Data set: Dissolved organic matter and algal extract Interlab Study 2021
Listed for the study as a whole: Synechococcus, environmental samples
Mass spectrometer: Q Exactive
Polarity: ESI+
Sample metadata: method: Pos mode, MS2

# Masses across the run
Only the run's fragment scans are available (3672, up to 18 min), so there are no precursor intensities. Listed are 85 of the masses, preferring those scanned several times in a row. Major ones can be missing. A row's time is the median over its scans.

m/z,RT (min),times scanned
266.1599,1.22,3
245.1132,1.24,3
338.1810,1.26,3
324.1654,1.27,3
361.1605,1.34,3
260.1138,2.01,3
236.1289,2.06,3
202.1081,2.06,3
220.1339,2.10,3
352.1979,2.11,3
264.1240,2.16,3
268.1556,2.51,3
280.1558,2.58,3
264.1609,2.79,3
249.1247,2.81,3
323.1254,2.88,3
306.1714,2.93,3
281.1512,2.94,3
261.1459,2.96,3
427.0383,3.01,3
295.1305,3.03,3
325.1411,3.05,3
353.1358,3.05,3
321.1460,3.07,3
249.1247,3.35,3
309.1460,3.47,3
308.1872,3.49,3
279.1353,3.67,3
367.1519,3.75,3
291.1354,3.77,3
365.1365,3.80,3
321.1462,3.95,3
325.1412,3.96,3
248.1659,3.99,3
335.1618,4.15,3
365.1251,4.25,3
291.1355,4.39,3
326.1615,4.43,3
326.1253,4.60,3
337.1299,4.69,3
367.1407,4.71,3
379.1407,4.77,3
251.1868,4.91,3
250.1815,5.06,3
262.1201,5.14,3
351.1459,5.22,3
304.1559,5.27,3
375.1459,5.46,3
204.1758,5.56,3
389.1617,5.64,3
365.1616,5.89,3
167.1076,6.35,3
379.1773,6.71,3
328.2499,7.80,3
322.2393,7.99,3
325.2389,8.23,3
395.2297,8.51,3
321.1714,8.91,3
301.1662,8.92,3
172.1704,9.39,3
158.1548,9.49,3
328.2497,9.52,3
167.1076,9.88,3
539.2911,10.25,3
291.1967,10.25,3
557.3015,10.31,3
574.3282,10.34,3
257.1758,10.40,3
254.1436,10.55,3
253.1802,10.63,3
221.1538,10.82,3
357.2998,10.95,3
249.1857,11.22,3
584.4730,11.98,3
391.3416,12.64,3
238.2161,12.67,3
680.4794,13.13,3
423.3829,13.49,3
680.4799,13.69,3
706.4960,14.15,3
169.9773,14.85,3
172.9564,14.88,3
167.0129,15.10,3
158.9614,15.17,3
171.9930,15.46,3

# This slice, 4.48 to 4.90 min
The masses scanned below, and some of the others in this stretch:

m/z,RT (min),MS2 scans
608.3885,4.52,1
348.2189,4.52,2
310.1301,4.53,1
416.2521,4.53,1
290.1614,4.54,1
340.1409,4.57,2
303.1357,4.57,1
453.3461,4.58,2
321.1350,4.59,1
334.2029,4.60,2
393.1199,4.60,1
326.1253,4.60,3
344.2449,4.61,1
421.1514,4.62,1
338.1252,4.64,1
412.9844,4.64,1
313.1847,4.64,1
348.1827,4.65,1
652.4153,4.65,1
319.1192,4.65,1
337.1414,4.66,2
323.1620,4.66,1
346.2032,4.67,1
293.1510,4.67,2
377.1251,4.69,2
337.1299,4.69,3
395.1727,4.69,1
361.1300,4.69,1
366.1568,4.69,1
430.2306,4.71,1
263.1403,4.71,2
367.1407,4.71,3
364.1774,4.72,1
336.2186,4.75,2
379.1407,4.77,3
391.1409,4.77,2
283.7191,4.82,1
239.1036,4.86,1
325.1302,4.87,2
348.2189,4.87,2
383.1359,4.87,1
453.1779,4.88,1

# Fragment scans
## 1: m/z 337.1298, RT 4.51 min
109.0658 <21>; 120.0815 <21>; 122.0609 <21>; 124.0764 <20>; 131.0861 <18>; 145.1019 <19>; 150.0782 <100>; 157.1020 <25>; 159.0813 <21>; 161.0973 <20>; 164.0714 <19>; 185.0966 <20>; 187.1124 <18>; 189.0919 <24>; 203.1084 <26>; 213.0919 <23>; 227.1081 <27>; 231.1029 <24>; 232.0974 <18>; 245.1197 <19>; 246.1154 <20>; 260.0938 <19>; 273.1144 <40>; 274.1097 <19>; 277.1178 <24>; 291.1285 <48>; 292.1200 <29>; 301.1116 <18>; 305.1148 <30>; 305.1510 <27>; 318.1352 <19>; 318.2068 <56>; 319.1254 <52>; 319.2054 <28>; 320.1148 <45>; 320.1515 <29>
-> Neutral losses: CH2O2 + H2O to 273.1144, C6H8O6 to 161.0973. By mass alone: 157.1020 C12H13+, 145.1019 C11H13+, 131.0861 C10H11+, 120.0815 C8H10N+, 109.0658 C7H9O+. Possible markers: 120.0815 (phenylalanine immonium).

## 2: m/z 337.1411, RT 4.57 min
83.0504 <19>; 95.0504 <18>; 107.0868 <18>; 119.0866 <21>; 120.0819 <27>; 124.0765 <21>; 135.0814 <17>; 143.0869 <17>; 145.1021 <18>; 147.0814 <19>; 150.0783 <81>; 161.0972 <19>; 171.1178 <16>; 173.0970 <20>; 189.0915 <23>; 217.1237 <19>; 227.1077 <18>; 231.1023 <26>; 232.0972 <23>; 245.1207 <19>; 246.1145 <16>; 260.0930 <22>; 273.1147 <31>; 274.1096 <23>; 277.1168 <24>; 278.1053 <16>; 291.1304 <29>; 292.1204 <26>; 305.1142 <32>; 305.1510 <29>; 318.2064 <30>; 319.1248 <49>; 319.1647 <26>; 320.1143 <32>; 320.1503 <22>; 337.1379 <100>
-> Ion formula probably C16H21N2O6+. This scan alone may not settle the call. Estimated probability 0.71.
Peaks:
- 83.0504 = C5H7O+
- 95.0504 = C6H7O+
- 107.0868 = C8H11+
- 119.0866 = C9H11+
- 120.0819 = C8H10N+
- 124.0765 = C7H10NO+
- 143.0869 = C11H11+ (loss of C5H10N2O6)
- 145.1021 = C11H13+ (loss of C5H8N2O6)
- 147.0814 = C10H11O+ (loss of C6H10N2O5)
- 161.0972 = C11H13O+ (loss of C5H8N2O5)
- 171.1178 = C13H15+ (loss of C3H6N2O6)
- 173.0970 = C12H13O+ (loss of C4H8N2O5)
- 189.0915 = C12H13O2+ (loss of C4H8N2O4)
- 217.1237 = C14H17O2+ (loss of C2H4N2O4)
- 227.1077 = C15H15O2+ (loss of CH6N2O4)
- 231.1023 = C14H15O3+ (loss of C2H6N2O3)
- 232.0972 = C13H14NO3+ (loss of C3H7NO3)
- 246.1145 = C14H16NO3+ (loss of C2H5NO3)
- 260.0930 = C14H14NO4+ (loss of C2H7NO2)
- 274.1096 = C15H16NO4+ (loss of CH5NO2)
- 278.1053 = C14H16NO5+ (loss of C2H5NO)
- 292.1204 = C15H18NO5+ (loss of CH3NO)
- 305.1142 = C15H17N2O5+ (loss of CH4O)
- 320.1143 = C16H18NO6+ (loss of NH3)
- 337.1379 = C16H21N2O6+ precursor

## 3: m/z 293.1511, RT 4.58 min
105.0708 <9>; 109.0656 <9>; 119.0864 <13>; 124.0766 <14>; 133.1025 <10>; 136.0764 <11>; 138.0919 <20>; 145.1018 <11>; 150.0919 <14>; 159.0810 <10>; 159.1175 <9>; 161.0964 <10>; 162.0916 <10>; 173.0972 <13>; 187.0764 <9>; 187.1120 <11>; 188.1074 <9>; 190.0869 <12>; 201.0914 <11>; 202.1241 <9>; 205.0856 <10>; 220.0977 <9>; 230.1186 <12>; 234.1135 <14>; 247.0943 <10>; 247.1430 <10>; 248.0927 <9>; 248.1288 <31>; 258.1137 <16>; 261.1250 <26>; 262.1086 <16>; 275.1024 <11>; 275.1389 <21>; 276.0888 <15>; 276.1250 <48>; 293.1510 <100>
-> Composition C15H21N2O4+; not identified further. Estimated probability 0.99.
Peaks:
- 105.0708 = C8H9+ (loss of C7H12N2O4)
- 109.0656 = C7H9O+ (loss of C8H12N2O3)
- 119.0864 = C9H11+ (loss of C6H10N2O4)
- 124.0766 = C7H10NO+ (loss of C8H11NO3)
- 136.0764 = C8H10NO+ (loss of C7H11NO3)
- 138.0919 = C8H12NO+ (loss of C7H9NO3)
- 145.1018 = C11H13+ (loss of C4H8N2O4)
- 150.0919 = C9H12NO+ (loss of C6H9NO3)
- 159.0810 = C11H11O+ (loss of C4H10N2O3)
- 159.1175 = C12H15+ (loss of C3H6N2O4)
- 161.0964 = C11H13O+ (loss of C4H8N2O3)
- 162.0916 = C10H12NO+ (loss of C5H9NO3)
- 173.0972 = C12H13O+ (loss of C3H8N2O3)
- 187.0764 = C12H11O2+ (loss of C3H10N2O2)
- 187.1120 = C13H15O+ (loss of C2H6N2O3)
- 188.1074 = C12H14NO+ (loss of C3H7NO3)
- 190.0869 = C11H12NO2+ (loss of C4H9NO2)
- 201.0914 = C13H13O2+ (loss of C2H8N2O2)
- 202.1241 = C13H16NO+ (loss of C2H5NO3)
- 220.0977 = C12H14NO3+ (loss of C3H7NO)
- 230.1186 = C14H16NO2+ (loss of CH5NO2)
- 234.1135 = C13H16NO3+ (loss of C2H5NO)
- 248.0927 = C13H14NO4+ (loss of C2H7N)
- 248.1288 = C14H18NO3+ (loss of CH3NO)
- 258.1137 = C15H16NO3+ (loss of H2O + NH3)
- 261.1250 = C14H17N2O3+ (loss of CH4O)
- 262.1086 = C14H16NO4+ (loss of CH5N)
- 275.1389 = C15H19N2O3+ (loss of H2O)
- 276.1250 = C15H18NO4+ (loss of NH3)
- 293.1510 = C15H21N2O4+ precursor

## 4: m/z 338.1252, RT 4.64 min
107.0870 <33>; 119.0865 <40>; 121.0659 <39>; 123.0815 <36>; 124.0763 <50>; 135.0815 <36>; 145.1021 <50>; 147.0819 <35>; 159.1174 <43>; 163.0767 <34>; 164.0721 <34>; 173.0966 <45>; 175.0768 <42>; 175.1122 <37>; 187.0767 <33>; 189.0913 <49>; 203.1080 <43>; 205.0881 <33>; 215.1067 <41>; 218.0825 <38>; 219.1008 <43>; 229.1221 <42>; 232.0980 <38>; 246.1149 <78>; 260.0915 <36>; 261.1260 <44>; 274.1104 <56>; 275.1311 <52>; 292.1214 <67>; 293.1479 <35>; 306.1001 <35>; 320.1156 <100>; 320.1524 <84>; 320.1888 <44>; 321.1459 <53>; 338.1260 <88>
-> Ion formula probably C16H20NO7+. Estimated probability 0.72.
Peaks:
- 107.0870 = C8H11+
- 119.0865 = C9H11+
- 121.0659 = C8H9O+
- 124.0763 = C7H10NO+
- 145.1021 = C11H13+ (loss of C5H7NO7)
- 147.0819 = C10H11O+ (loss of C6H9NO6)
- 159.1174 = C12H15+ (loss of C4H5NO7)
- 163.0767 = C10H11O2+ (loss of C6H9NO5)
- 164.0721 = C9H10NO2+ (loss of C7H10O5)
- 173.0966 = C12H13O+ (loss of C4H7NO6)
- 175.0768 = C11H11O2+ (loss of C5H9NO5)
- 175.1122 = C12H15O+ (loss of C4H5NO6)
- 187.0767 = C12H11O2+ (loss of C4H9NO5)
- 189.0913 = C12H13O2+ (loss of C4H7NO5)
- 203.1080 = C13H15O2+ (loss of C3H5NO5)
- 205.0881 = C12H13O3+ (loss of C4H7NO4)
- 215.1067 = C14H15O2+ (loss of C2H5NO5)
- 218.0825 = C12H12NO3+ (loss of C4H8O4)
- 232.0980 = C13H14NO3+ (loss of C3H6O4)
- 246.1149 = C14H16NO3+ (loss of C2H4O4)
- 260.0915 = C11H16O7+•
- 274.1104 = C15H16NO4+ (loss of CH2O2 + H2O)
- 292.1214 = C15H18NO5+ (loss of CH2O2)
- 306.1001 = C15H16NO6+ (loss of CH4O)
- 320.1156 = C16H18NO6+ (loss of H2O)
- 338.1260 = C16H20NO7+ precursor

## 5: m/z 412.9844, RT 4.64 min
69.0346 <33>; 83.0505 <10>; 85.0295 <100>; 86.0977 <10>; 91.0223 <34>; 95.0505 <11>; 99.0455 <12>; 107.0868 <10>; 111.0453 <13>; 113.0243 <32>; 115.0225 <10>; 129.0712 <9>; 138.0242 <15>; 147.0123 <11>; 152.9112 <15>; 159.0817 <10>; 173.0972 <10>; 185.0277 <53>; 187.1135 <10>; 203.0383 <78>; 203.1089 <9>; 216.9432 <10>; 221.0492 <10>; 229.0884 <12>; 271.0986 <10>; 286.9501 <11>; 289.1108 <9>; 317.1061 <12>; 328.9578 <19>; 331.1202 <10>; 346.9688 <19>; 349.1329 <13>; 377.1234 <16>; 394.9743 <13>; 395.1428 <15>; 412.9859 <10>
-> Neutral losses: H2O to 394.9743. By mass alone: 129.0712 C10H9+, 113.0243 C5H5O3+, 111.0453 C6H7O2+, 107.0868 C8H11+, 99.0455 C5H7O2+, 95.0505 C6H7O+, 86.0977 C5H12N+, 85.0295 C4H5O2+, 83.0505 C5H7O+, 69.0346 C4H5O+.

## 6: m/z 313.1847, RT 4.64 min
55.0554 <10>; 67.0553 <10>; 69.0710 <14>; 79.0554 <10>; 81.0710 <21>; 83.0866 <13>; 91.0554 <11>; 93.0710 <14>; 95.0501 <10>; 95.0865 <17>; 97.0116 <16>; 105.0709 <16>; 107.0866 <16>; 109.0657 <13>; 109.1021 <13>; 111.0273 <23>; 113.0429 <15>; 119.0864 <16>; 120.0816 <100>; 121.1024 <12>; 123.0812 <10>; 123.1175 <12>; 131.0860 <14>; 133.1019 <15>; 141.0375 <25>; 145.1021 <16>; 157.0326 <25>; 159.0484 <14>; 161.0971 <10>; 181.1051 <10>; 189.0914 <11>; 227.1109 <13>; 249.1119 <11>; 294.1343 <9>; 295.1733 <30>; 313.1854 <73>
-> Neutral losses: H2O to 295.1733. By mass alone: 123.1175 C9H15+, 119.0864 C9H11+, 109.1021 C8H13+, 109.0657 C7H9O+, 107.0866 C8H11+, 105.0709 C8H9+, 95.0865 C7H11+, 95.0501 C6H7O+, 93.0710 C7H9+, 91.0554 C7H7+, 83.0866 C6H11+, 81.0710 C6H9+, 79.0554 C6H7+, 69.0710 C5H9+, 67.0553 C5H7+, 55.0554 C4H7+.

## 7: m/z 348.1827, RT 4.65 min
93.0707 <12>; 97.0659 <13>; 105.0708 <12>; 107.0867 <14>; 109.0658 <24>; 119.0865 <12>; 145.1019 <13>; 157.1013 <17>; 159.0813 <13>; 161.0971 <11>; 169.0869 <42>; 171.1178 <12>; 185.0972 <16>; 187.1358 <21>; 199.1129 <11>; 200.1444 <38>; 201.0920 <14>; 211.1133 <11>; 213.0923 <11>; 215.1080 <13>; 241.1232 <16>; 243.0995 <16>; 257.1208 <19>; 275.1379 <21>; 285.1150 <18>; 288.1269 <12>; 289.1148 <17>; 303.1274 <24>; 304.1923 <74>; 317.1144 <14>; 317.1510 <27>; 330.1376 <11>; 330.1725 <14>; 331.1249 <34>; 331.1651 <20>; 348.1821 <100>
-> Ion formula probably C19H26NO5+. Estimated probability 0.80.
Peaks:
- 93.0707 = C7H9+
- 97.0659 = C6H9O+
- 105.0708 = C8H9+
- 107.0867 = C8H11+
- 109.0658 = C7H9O+
- 119.0865 = C9H11+
- 145.1019 = C11H13+
- 157.1013 = C12H13+ (loss of C7H13NO5)
- 159.0813 = C11H11O+ (loss of C8H15NO4)
- 161.0971 = C11H13O+ (loss of C8H13NO4)
- 169.0869 = C9H13O3+ (loss of C10H13NO2)
- 171.1178 = C13H15+ (loss of C6H11NO5)
- 185.0972 = C13H13O+ (loss of C6H13NO4)
- 187.1358 = C13H17N+•
- 199.1129 = C14H15O+ (loss of C5H11NO4)
- 200.1444 = C14H18N+ (loss of C5H8O5)
- 201.0920 = C13H13O2+ (loss of C6H13NO3)
- 211.1133 = C15H15O+ (loss of C4H11NO4)
- 213.0923 = C14H13O2+ (loss of C5H13NO3)
- 215.1080 = C14H15O2+ (loss of C5H11NO3)
- 241.1232 = C16H17O2+ (loss of C3H9NO3)
- 257.1208 = C19H15N+•
- 285.1150 = C17H17O4+
- 304.1923 = C18H26NO3+ (loss of CO2)
- 330.1725 = C19H24NO4+ (loss of H2O)
- 348.1821 = C19H26NO5+ precursor

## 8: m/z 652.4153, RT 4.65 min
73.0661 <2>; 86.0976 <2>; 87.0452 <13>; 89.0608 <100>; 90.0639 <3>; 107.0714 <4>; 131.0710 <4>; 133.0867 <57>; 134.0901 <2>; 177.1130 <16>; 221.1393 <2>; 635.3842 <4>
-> [M+NH4]+ of C28H58O15. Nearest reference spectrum HO-PEG14-OH, OCCOCCOCCOCCOCCOCCOCCOCCOCCOCCOCCOCCOCCOCCO; the fit is partial, so an isomer is as likely.
Peaks:
- 73.0661 = C4H9O+
- 87.0452 = C4H7O2+
- 89.0608 = C4H9O2+
- 131.0710 = C6H11O3+
- 177.1130 = C8H17O4+
- 221.1393 = C10H21O5+

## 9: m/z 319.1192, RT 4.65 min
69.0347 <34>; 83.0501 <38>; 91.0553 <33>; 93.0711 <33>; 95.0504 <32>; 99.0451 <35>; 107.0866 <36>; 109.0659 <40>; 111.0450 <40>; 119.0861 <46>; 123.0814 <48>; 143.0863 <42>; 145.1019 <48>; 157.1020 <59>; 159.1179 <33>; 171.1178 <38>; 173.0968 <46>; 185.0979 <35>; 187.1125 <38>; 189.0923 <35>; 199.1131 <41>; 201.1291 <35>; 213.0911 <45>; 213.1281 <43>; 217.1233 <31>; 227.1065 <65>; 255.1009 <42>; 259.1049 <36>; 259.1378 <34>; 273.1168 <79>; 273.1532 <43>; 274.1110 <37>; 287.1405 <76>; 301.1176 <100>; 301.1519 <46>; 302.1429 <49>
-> Ion formula probably C17H19O6+. This scan alone may not settle the call. Estimated probability 0.78.
Peaks:
- 69.0347 = C4H5O+
- 83.0501 = C5H7O+
- 91.0553 = C7H7+
- 93.0711 = C7H9+
- 95.0504 = C6H7O+
- 99.0451 = C5H7O2+
- 107.0866 = C8H11+
- 109.0659 = C7H9O+
- 111.0450 = C6H7O2+
- 119.0861 = C9H11+
- 143.0863 = C11H11+ (loss of C6H8O6)
- 145.1019 = C11H13+ (loss of C6H6O6)
- 157.1020 = C12H13+ (loss of C5H6O6)
- 159.1179 = C12H15+ (loss of C5H4O6)
- 171.1178 = C13H15+ (loss of C4H4O6)
- 173.0968 = C12H13O+ (loss of C5H6O5)
- 185.0979 = C13H13O+ (loss of C4H6O5)
- 187.1125 = C13H15O+ (loss of C4H4O5)
- 189.0923 = C12H13O2+ (loss of C5H6O4)
- 199.1131 = C14H15O+ (loss of C3H4O5)
- 201.1291 = C14H17O+ (loss of C3H2O5)
- 213.0911 = C14H13O2+ (loss of C3H6O4)
- 213.1281 = C15H17O+ (loss of C2H2O5)
- 217.1233 = C14H17O2+ (loss of C3H2O4)

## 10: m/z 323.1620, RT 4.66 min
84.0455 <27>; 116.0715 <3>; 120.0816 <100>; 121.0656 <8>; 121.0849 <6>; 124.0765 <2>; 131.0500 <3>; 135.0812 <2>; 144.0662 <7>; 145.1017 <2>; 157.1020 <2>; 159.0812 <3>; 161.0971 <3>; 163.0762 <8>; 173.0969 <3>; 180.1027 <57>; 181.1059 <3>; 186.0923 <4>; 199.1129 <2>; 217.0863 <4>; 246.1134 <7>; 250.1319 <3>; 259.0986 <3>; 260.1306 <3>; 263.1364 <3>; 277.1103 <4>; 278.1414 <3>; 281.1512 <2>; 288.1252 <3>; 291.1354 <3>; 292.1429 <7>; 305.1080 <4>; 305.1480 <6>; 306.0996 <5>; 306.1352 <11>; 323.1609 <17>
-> Composition C16H23N2O5+; not identified further. Estimated probability 1.00. Class: Carboxylic acids and derivatives.
Peaks:
- 84.0455 = C4H6NO+
- 120.0816 = C8H10N+
- 121.0656 = C8H9O+
- 144.0662 = C6H10NO3+ (loss of C10H13NO2)
- 163.0762 = C10H11O2+ (loss of C6H12N2O3)
- 180.1027 = C10H14NO2+ (loss of C6H9NO3)
- 246.1134 = C14H16NO3+ (loss of C2H7NO2)
- 306.1352 = C16H20NO5+ (loss of NH3)
- 323.1609 = C16H23N2O5+ precursor

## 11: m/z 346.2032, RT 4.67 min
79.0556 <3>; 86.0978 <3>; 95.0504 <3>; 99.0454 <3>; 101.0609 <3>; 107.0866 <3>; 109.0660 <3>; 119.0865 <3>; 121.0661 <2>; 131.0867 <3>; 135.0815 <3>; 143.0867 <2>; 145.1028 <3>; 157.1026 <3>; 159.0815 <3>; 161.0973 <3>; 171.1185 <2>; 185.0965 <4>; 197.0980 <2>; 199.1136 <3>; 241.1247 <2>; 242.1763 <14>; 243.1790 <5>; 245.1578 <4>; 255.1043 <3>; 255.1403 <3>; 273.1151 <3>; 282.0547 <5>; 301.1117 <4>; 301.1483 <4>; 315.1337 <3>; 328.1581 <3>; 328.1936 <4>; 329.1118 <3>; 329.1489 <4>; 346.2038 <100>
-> Ion formula probably C20H28NO4+. Estimated probability 0.84.
Peaks:
- 79.0556 = C6H7+
- 95.0504 = C6H7O+
- 99.0454 = C5H7O2+
- 101.0609 = C5H9O2+
- 107.0866 = C8H11+
- 109.0660 = C7H9O+
- 119.0865 = C9H11+
- 121.0661 = C8H9O+
- 131.0867 = C10H11+
- 143.0867 = C11H11+
- 145.1028 = C11H13+
- 157.1026 = C12H13+ (loss of C8H15NO4)
- 159.0815 = C11H11O+ (loss of C9H17NO3)
- 161.0973 = C11H13O+ (loss of C9H15NO3)
- 171.1185 = C13H15+ (loss of C7H13NO4)
- 185.0965 = C13H13O+ (loss of C7H15NO3)
- 197.0980 = C14H13O+ (loss of C6H15NO3)
- 199.1136 = C14H15O+ (loss of C6H13NO3)
- 241.1247 = C16H17O2+ (loss of C4H11NO2)
- 242.1763 = C13H24NO3+ (loss of C7H4O)
- 255.1403 = C17H19O2+ (loss of C3H9NO2)
- 273.1151 = C16H17O4+ (loss of C4H11N)
- 328.1936 = C20H26NO3+ (loss of H2O)
- 346.2038 = C20H28NO4+ precursor

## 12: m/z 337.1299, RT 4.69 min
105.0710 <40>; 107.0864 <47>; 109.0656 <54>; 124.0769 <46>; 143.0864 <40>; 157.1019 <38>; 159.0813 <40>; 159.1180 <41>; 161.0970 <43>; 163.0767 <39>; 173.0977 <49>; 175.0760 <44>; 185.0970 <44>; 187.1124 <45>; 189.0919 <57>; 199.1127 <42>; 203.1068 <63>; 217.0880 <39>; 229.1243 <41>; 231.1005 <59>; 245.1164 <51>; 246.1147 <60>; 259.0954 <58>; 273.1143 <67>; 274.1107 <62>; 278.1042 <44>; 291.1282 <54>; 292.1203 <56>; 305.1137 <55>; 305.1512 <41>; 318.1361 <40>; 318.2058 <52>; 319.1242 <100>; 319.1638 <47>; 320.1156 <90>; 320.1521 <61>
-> Ion formula probably C17H21O7+. Estimated probability 0.78.
Peaks:
- 105.0710 = C8H9+
- 107.0864 = C8H11+
- 109.0656 = C7H9O+
- 143.0864 = C11H11+ (loss of C6H10O7)
- 157.1019 = C12H13+ (loss of C5H8O7)
- 159.0813 = C11H11O+ (loss of C6H10O6)
- 159.1180 = C12H15+ (loss of C5H6O7)
- 161.0970 = C11H13O+ (loss of C6H8O6)
- 163.0767 = C10H11O2+ (loss of C7H10O5)
- 173.0977 = C12H13O+ (loss of C5H8O6)
- 175.0760 = C11H11O2+ (loss of C6H10O5)
- 185.0970 = C13H13O+ (loss of C4H8O6)
- 187.1124 = C13H15O+ (loss of C4H6O6)
- 189.0919 = C12H13O2+ (loss of C5H8O5)
- 199.1127 = C14H15O+ (loss of C3H6O6)
- 203.1068 = C13H15O2+ (loss of C4H6O5)
- 217.0880 = C13H13O3+ (loss of C4H8O4)
- 229.1243 = C15H17O2+ (loss of C2H4O5)
- 273.1143 = C16H17O4+ (loss of CH2O2 + H2O)

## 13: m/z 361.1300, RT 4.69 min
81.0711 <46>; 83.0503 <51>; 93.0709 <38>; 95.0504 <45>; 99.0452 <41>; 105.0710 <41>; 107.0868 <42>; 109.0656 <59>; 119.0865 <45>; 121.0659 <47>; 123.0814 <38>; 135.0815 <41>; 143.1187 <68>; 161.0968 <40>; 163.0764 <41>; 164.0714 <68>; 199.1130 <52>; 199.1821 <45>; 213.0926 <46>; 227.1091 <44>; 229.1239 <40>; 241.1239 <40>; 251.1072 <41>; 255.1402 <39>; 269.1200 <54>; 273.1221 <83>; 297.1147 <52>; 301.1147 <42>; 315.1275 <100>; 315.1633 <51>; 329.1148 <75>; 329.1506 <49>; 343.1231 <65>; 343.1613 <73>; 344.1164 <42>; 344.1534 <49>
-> Ion C19H21O7+, likely [M+H]+ of C19H20O7; structure open. Estimated probability 0.91.
Peaks:
- 81.0711 = C6H9+
- 83.0503 = C5H7O+
- 93.0709 = C7H9+
- 95.0504 = C6H7O+
- 99.0452 = C5H7O2+
- 105.0710 = C8H9+
- 107.0868 = C8H11+
- 109.0656 = C7H9O+
- 119.0865 = C9H11+
- 121.0659 = C8H9O+
- 161.0968 = C11H13O+
- 163.0764 = C10H11O2+ (loss of C9H10O5)
- 199.1130 = C14H15O+ (loss of C5H6O6)
- 213.0926 = C14H13O2+ (loss of C5H8O5)
- 227.1091 = C15H15O2+ (loss of C4H6O5)
- 229.1239 = C15H17O2+ (loss of C4H4O5)
- 241.1239 = C16H17O2+ (loss of C3H4O5)
- 251.1072 = C17H15O2+ (loss of C2H6O5)
- 255.1402 = C17H19O2+ (loss of C2H2O5)
- 269.1200 = C17H17O3+ (loss of C2H4O4)
- 297.1147 = C18H17O4+ (loss of CH2O2 + H2O)

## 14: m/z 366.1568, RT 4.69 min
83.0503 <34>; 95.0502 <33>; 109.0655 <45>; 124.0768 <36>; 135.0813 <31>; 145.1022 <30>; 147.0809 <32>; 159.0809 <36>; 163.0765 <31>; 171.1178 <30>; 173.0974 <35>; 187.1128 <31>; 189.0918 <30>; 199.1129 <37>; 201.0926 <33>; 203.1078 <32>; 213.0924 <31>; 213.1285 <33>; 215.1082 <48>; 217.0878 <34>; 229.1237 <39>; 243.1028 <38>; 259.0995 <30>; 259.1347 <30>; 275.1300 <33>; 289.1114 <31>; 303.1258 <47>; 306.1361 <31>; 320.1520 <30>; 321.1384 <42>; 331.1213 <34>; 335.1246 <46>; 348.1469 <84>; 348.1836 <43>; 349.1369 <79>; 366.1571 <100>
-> Composition C18H24NO7+; not identified further. Estimated probability 1.00.
Peaks:
- 83.0503 = C5H7O+
- 95.0502 = C6H7O+
- 109.0655 = C7H9O+
- 145.1022 = C11H13+
- 147.0809 = C10H11O+
- 159.0809 = C11H11O+
- 163.0765 = C10H11O2+
- 171.1178 = C13H15+ (loss of C5H9NO7)
- 173.0974 = C12H13O+ (loss of C6H11NO6)
- 187.1128 = C13H15O+ (loss of C5H9NO6)
- 189.0918 = C12H13O2+ (loss of C6H11NO5)
- 199.1129 = C14H15O+ (loss of C4H9NO6)
- 201.0926 = C13H13O2+ (loss of C5H11NO5)
- 203.1078 = C13H15O2+ (loss of C5H9NO5)
- 213.0924 = C14H13O2+ (loss of C4H11NO5)
- 213.1285 = C15H17O+ (loss of C3H7NO6)
- 215.1082 = C14H15O2+ (loss of C4H9NO5)
- 217.0878 = C13H13O3+ (loss of C5H11NO4)
- 229.1237 = C15H17O2+ (loss of C3H7NO5)
- 243.1028 = C15H15O3+ (loss of C3H9NO4)
- 259.0995 = C15H15O4+ (loss of C3H9NO3)
- 259.1347 = C16H19O3+ (loss of C2H5NO4)
- 275.1300 = C16H19O4+ (loss of C2H5NO3)
- 303.1258 = C17H19O5+ (loss of CH5NO2)
- 306.1361 = C16H20NO5+ (loss of C2H4O2)
- 320.1520 = C17H22NO5+ (loss of CH2O2)
- 331.1213 = C18H19O6+ (loss of H2O + NH3)
- 348.1469 = C18H22NO6+ (loss of H2O)
- 366.1571 = C18H24NO7+ precursor

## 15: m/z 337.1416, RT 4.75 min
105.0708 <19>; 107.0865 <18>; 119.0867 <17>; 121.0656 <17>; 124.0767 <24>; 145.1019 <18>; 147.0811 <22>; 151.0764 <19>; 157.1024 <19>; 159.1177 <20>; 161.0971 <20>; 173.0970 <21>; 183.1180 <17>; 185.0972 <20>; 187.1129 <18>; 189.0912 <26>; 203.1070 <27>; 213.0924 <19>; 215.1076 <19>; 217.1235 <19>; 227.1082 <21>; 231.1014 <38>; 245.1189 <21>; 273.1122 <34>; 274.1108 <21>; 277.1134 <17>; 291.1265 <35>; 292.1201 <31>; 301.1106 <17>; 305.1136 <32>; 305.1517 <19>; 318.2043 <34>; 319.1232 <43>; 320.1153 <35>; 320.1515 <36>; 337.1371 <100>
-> Ion formula probably C16H21N2O6+. This scan alone may not settle the call. Estimated probability 0.63.
Peaks:
- 105.0708 = C8H9+
- 107.0865 = C8H11+
- 119.0867 = C9H11+
- 121.0656 = C8H9O+
- 124.0767 = C7H10NO+
- 145.1019 = C11H13+ (loss of C5H8N2O6)
- 147.0811 = C10H11O+ (loss of C6H10N2O5)
- 151.0764 = C9H11O2+ (loss of C7H10N2O4)
- 157.1024 = C12H13+ (loss of C4H8N2O6)
- 159.1177 = C12H15+ (loss of C4H6N2O6)
- 161.0971 = C11H13O+ (loss of C5H8N2O5)
- 173.0970 = C12H13O+ (loss of C4H8N2O5)
- 183.1180 = C14H15+ (loss of C2H6N2O6)
- 185.0972 = C13H13O+ (loss of C3H8N2O5)
- 187.1129 = C13H15O+ (loss of C3H6N2O5)
- 189.0912 = C12H13O2+ (loss of C4H8N2O4)
- 203.1070 = C13H15O2+ (loss of C3H6N2O4)
- 213.0924 = C14H13O2+ (loss of C2H8N2O4)
- 215.1076 = C14H15O2+ (loss of C2H6N2O4)
- 217.1235 = C14H17O2+ (loss of C2H4N2O4)
- 227.1082 = C15H15O2+ (loss of CH6N2O4)
- 245.1189 = C15H17O3+ (loss of CH4N2O3)
- 292.1201 = C15H18NO5+ (loss of CH3NO)
- 305.1136 = C15H17N2O5+ (loss of CH4O)
- 320.1153 = C16H18NO6+ (loss of NH3)

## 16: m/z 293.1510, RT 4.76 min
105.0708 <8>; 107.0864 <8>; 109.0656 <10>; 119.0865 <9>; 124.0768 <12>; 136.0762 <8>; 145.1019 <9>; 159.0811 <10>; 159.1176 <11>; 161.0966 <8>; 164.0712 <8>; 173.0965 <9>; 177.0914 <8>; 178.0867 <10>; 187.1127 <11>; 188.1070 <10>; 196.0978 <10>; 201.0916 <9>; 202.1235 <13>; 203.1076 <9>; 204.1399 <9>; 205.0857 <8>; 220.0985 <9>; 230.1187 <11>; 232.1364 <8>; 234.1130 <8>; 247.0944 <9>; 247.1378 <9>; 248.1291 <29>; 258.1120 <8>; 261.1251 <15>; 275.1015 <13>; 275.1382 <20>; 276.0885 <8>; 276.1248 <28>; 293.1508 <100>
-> Ion C15H21N2O4+, likely [M+H]+ of C15H20N2O4; structure open. Estimated probability 0.79.
Peaks:
- 105.0708 = C8H9+ (loss of C7H12N2O4)
- 107.0864 = C8H11+ (loss of C7H10N2O4)
- 109.0656 = C7H9O+ (loss of C8H12N2O3)
- 119.0865 = C9H11+ (loss of C6H10N2O4)
- 124.0768 = C7H10NO+ (loss of C8H11NO3)
- 136.0762 = C8H10NO+ (loss of C7H11NO3)
- 145.1019 = C11H13+ (loss of C4H8N2O4)
- 159.0811 = C11H11O+ (loss of C4H10N2O3)
- 159.1176 = C12H15+ (loss of C3H6N2O4)
- 161.0966 = C11H13O+ (loss of C4H8N2O3)
- 164.0712 = C9H10NO2+ (loss of C6H11NO2)
- 173.0965 = C12H13O+ (loss of C3H8N2O3)
- 177.0914 = C11H13O2+ (loss of C4H8N2O2)
- 178.0867 = C10H12NO2+ (loss of C5H9NO2)
- 187.1127 = C13H15O+ (loss of C2H6N2O3)
- 188.1070 = C12H14NO+ (loss of C3H7NO3)
- 196.0978 = C10H14NO3+ (loss of C5H7NO)
- 201.0916 = C13H13O2+ (loss of C2H8N2O2)
- 202.1235 = C13H16NO+ (loss of C2H5NO3)
- 203.1076 = C13H15O2+ (loss of C2H6N2O2)
- 204.1399 = C13H18NO+ (loss of C2H3NO3)
- 220.0985 = C12H14NO3+ (loss of C3H7NO)
- 230.1187 = C14H16NO2+ (loss of CH5NO2)
- 234.1130 = C13H16NO3+ (loss of C2H5NO)
- 248.1291 = C14H18NO3+ (loss of CH3NO)
- 261.1251 = C14H17N2O3+ (loss of CH4O)
- 276.1248 = C15H18NO4+ (loss of NH3)
- 293.1508 = C15H21N2O4+ precursor
Candidates for C15H20N2O4 [M+H]+, with the chance of each:
- Bripiodionen, CC(C)C1OC(=C2C(=O)C(CC(N)=O)N=C2O)C=CC1C (0.37)
- not listed (0.63)

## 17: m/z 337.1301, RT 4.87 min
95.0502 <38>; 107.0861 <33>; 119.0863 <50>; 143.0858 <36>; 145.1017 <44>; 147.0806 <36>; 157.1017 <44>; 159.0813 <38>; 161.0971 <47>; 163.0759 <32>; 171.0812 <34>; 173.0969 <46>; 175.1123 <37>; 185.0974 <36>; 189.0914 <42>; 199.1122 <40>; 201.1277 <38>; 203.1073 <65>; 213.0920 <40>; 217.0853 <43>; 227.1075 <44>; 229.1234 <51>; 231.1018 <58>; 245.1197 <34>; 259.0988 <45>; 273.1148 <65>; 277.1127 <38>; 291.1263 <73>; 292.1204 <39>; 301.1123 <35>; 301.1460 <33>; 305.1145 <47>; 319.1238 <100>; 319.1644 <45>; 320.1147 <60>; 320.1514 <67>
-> Ion C17H21O7+, likely [M+H]+ of C17H20O7; structure open. Estimated probability 0.80.
Peaks:
- 95.0502 = C6H7O+
- 107.0861 = C8H11+
- 119.0863 = C9H11+
- 143.0858 = C11H11+ (loss of C6H10O7)
- 145.1017 = C11H13+ (loss of C6H8O7)
- 147.0806 = C10H11O+ (loss of C7H10O6)
- 157.1017 = C12H13+ (loss of C5H8O7)
- 159.0813 = C11H11O+ (loss of C6H10O6)
- 161.0971 = C11H13O+ (loss of C6H8O6)
- 163.0759 = C10H11O2+ (loss of C7H10O5)
- 171.0812 = C12H11O+ (loss of C5H10O6)
- 173.0969 = C12H13O+ (loss of C5H8O6)
- 175.1123 = C12H15O+ (loss of C5H6O6)
- 185.0974 = C13H13O+ (loss of C4H8O6)
- 189.0914 = C12H13O2+ (loss of C5H8O5)
- 199.1122 = C14H15O+ (loss of C3H6O6)
- 201.1277 = C14H17O+ (loss of C3H4O6)
- 203.1073 = C13H15O2+ (loss of C4H6O5)
- 213.0920 = C14H13O2+ (loss of C3H8O5)
- 227.1075 = C15H15O2+ (loss of C2H6O5)
- 229.1234 = C15H17O2+ (loss of C2H4O5)
- 231.1018 = C14H15O3+ (loss of C3H6O4)
- 245.1197 = C15H17O3+ (loss of C2H4O4)
- 259.0988 = C15H15O4+ (loss of C2H6O3)
- 273.1148 = C16H17O4+ (loss of CH2O2 + H2O)

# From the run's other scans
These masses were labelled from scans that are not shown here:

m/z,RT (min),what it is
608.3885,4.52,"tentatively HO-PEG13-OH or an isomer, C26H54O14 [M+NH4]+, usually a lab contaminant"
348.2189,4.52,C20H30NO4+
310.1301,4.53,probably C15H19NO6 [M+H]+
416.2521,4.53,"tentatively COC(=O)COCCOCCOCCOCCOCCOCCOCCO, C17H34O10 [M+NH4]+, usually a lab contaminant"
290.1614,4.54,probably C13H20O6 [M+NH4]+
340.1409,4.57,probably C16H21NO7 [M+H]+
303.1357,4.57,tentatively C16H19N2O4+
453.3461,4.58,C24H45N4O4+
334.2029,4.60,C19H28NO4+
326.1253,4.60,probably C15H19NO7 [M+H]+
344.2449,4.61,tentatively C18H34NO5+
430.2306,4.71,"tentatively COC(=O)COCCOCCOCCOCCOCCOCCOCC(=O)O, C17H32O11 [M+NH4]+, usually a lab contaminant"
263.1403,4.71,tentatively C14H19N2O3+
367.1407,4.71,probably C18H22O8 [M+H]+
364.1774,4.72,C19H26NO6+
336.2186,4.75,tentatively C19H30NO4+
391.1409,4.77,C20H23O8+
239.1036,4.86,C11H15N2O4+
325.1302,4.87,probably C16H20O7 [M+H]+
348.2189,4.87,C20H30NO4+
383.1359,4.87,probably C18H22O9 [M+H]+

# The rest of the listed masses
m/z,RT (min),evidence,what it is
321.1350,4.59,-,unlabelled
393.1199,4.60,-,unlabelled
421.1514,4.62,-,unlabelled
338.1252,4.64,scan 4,tentatively C16H20NO7+
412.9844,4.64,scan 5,unlabelled
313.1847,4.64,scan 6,unlabelled
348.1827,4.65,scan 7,tentatively C19H26NO5+
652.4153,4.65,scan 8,"tentatively HO-PEG14-OH or an isomer, C28H58O15 [M+NH4]+, usually a lab contaminant"
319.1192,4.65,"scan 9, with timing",probably [M+H-H2O]+ of the molecule that gives 337.1299 (C17H20O7)
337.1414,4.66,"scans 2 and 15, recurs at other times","tentatively C16H21N2O6+ (perhaps background, or a peak's tail)"
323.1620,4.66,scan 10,C16H23N2O5+
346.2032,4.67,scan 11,tentatively C20H28NO4+
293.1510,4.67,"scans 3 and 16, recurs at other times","probably C15H20N2O4 [M+H]+ (perhaps background, or a peak's tail)"
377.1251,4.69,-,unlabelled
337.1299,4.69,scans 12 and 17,probably C17H20O7 [M+H]+
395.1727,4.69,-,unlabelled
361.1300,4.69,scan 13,probably C19H20O7 [M+H]+
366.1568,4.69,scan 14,C18H24NO7+
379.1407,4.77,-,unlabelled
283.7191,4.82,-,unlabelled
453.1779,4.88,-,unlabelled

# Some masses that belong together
- At 4.69 min, 2 masses probably come from one molecule, C17H20O7: 337.1299 [M+H]+ and 319.1192 [M+H-H2O]+.